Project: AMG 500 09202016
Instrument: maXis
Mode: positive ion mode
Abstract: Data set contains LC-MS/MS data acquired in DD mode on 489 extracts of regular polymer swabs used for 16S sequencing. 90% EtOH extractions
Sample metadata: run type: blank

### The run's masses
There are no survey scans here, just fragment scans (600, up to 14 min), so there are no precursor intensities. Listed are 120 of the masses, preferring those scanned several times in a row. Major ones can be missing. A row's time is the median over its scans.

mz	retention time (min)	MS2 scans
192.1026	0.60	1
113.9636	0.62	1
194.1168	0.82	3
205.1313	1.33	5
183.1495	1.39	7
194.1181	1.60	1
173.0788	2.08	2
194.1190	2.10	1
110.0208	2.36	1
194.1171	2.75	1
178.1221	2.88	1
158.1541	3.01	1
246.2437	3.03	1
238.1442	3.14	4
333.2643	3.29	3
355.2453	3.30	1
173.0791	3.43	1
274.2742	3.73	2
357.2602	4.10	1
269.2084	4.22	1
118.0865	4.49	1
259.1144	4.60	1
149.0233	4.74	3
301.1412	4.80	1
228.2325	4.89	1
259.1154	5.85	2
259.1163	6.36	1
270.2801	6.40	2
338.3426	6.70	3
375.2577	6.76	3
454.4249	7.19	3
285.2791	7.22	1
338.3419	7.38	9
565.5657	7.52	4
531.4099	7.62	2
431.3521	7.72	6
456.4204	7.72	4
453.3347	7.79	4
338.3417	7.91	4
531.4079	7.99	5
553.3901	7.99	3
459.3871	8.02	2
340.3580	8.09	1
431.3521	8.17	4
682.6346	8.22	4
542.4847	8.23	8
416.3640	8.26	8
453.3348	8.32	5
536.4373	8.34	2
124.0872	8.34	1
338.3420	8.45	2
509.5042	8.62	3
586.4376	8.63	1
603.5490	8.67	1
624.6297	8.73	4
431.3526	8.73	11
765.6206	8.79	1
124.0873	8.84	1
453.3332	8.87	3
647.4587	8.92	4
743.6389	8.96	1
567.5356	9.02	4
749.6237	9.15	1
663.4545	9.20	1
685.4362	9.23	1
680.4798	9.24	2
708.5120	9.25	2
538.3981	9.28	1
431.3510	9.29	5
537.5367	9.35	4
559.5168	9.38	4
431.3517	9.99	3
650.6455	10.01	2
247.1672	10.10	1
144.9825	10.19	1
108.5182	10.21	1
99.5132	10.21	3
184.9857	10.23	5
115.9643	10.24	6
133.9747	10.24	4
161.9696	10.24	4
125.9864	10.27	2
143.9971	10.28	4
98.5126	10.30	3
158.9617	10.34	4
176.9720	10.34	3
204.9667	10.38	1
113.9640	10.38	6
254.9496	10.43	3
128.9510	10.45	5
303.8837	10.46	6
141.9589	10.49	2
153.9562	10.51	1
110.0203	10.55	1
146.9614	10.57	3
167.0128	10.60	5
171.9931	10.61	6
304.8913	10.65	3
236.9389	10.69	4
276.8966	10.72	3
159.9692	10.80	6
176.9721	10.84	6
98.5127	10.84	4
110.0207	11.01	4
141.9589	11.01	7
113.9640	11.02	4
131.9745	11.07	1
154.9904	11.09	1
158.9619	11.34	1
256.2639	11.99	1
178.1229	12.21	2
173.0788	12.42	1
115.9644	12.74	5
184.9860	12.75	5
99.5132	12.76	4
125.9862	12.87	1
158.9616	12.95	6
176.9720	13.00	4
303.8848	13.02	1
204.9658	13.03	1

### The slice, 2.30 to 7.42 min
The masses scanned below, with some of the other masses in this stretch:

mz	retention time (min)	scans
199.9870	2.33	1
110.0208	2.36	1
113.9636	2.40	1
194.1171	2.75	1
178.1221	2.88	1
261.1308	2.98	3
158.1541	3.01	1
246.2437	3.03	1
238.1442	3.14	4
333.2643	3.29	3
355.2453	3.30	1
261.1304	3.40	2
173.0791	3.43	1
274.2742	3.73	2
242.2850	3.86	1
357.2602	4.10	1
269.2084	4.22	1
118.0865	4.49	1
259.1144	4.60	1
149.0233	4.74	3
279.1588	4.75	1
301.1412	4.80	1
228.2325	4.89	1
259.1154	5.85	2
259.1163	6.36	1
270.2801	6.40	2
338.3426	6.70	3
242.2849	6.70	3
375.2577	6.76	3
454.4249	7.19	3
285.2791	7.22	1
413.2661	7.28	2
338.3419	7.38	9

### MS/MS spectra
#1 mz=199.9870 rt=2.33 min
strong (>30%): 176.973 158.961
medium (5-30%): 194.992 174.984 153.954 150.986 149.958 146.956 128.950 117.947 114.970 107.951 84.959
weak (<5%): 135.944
Reads as inorganic or metal-containing ion. A better scan would help confirm this.

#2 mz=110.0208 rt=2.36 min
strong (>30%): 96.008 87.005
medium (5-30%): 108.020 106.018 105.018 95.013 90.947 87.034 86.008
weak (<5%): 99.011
Formula: undetermined. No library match.

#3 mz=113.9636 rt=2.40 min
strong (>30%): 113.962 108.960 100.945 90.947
Reads as iron adduct ion (FeC2H4NO+).

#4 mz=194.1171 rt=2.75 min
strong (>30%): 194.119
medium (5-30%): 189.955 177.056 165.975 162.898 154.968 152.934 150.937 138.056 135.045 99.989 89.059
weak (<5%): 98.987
Formula: undetermined. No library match.

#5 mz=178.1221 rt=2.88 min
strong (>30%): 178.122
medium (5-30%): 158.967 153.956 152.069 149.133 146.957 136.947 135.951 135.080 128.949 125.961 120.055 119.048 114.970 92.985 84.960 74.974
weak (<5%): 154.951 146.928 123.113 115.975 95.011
Composition C11H16NO+; not identified further. A better scan would help confirm this.

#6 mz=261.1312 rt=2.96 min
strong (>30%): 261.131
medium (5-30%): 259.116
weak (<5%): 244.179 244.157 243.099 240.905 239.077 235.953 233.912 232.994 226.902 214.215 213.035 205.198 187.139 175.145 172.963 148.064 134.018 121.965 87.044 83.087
Formula: undetermined. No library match.

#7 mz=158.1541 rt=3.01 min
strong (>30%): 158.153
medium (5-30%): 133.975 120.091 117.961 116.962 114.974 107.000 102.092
Tentative composition C9H20NO+.

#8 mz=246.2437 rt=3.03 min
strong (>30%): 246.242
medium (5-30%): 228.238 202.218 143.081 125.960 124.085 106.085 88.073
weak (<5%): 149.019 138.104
Tentative composition C14H32NO2+.

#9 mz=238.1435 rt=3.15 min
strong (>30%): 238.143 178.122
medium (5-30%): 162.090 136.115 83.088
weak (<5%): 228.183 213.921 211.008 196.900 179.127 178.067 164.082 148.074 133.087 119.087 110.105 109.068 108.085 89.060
Tentative composition C13H20NO3+.

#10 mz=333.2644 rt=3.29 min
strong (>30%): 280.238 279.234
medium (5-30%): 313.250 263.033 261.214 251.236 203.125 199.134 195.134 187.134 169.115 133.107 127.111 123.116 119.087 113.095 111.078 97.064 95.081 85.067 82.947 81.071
Tentative composition C18H37O5+.

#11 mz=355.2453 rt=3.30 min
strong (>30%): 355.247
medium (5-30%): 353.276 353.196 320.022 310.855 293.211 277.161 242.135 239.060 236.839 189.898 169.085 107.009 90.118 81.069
Composition C18H36NaO5+; not identified further. Another ion of the same compound would help confirm this.

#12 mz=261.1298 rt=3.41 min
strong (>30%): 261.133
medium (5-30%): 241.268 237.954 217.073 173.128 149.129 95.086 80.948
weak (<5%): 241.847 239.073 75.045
Formula: undetermined. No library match.

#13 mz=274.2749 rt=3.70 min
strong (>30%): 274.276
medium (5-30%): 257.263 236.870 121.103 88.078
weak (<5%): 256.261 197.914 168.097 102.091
Tentative composition C16H36NO2+.

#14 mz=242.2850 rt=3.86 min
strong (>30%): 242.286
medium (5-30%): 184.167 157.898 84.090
Tentative composition C16H36N+.

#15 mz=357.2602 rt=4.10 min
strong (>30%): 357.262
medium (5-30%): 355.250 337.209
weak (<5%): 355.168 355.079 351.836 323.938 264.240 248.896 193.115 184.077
Tentative composition C18H38NaO5+. Another ion of the same compound would help confirm this.

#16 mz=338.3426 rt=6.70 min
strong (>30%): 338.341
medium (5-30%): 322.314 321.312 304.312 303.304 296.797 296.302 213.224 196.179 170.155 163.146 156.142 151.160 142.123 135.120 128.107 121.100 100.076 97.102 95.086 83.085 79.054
Composition C22H44NO+; not identified further.

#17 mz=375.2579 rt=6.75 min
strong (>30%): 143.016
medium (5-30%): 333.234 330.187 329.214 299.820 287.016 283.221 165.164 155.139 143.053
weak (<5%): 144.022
Mass differences fit C2H6O to 329.214. Formula: undetermined. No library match.

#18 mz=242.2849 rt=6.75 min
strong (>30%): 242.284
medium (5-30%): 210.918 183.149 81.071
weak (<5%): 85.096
Tentative composition C16H36N+.

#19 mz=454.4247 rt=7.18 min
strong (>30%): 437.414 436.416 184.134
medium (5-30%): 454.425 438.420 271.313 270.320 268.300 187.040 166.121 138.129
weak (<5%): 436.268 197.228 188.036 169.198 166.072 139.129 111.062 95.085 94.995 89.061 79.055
Tentative composition C28H56NO3+. A better scan would help confirm this.
Annotated peaks: 166.121: C10H16NO+; 184.134: C10H18NO2+; 268.300: C18H38N+ loss of C10H18O3; 436.416: C28H54NO2+ loss of H2O; 454.425: C28H56NO3+ (precursor)

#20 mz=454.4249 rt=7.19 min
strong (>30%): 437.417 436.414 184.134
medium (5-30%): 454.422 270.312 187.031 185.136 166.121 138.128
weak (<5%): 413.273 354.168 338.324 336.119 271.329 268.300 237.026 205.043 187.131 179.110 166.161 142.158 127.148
Composition C28H56NO3+; not identified further. A better scan would help confirm this.
Annotated peaks: 138.128: C9H16N+; 184.134: C10H18NO2+; 436.414: C28H54NO2+ loss of H2O; 454.422: C28H56NO3+ (precursor)

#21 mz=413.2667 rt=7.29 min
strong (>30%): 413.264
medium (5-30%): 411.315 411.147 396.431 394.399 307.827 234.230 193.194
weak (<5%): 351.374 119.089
Composition C24H38NaO4+; not identified further. A better scan would help confirm this.

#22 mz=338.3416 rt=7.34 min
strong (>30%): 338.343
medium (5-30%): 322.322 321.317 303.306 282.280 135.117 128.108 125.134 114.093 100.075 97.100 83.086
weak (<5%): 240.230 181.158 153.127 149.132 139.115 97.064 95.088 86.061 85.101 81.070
Composition C22H44NO+; not identified further. Likely class: Fatty Acyls.
Annotated peaks: 81.070: C6H9+; 83.086: C6H11+; 85.101: C6H13+; 86.061: C4H8NO+; 97.064: C6H9O+; 97.100: C7H13+; 100.075: C5H10NO+; 135.117: C10H15+; 149.132: C11H17+; 153.127: C10H17O+ loss of C12H27N; 181.158: C12H21O+ loss of C10H23N; 282.280: C18H36NO+ loss of C4H8; 303.306: C22H39+ loss of H2O + NH3; 338.343: C22H44NO+ (precursor)

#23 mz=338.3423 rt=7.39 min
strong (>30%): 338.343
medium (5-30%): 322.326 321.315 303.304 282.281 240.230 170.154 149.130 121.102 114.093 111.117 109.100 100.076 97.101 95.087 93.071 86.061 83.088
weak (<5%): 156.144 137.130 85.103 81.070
Tentatively the lipid FA 22:1 amide (C22H43NO, [M+H]+).

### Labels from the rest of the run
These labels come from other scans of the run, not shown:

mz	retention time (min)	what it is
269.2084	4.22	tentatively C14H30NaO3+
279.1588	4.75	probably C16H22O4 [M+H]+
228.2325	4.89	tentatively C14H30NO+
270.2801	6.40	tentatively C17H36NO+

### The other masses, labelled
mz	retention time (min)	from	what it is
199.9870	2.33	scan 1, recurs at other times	probably an inorganic or metal-containing ion (perhaps background, or a peak's tail)
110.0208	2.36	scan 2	no label
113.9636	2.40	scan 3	probably an iron adduct ion
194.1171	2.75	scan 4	no label
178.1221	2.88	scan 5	probably C11H16NO+
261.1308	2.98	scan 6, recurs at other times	no label (perhaps background, or a peak's tail)
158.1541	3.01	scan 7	tentatively C9H20NO+
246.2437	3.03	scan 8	tentatively C14H32NO2+
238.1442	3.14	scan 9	tentatively C13H20NO3+
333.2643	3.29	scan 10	tentatively C18H37O5+
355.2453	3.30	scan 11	probably C18H36NaO5+
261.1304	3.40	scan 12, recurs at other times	no label (perhaps background, or a peak's tail)
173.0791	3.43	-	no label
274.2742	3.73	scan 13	tentatively C16H36NO2+
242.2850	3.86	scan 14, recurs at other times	tentatively C16H36N+ (perhaps background, or a peak's tail)
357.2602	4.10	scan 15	tentatively C18H38NaO5+
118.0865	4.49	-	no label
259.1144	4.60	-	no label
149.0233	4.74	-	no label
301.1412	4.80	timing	probably [M+Na]+ of the molecule that gives 279.1588 (C16H22O4)
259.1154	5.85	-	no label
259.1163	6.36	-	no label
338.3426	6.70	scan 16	probably C22H44NO+
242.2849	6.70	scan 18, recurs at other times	tentatively C16H36N+ (perhaps background, or a peak's tail)
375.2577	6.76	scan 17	no label
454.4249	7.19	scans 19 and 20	tentatively C28H56NO3+
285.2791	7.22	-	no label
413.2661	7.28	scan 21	probably C24H38NaO4+
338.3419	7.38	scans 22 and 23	tentatively FA 22:1 amide, C22H43NO [M+H]+, usually a lab contaminant

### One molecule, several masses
- At 4.75 min, 2 masses probably come from one molecule, C16H22O4: 279.1588 [M+H]+ and 301.1412 [M+Na]+.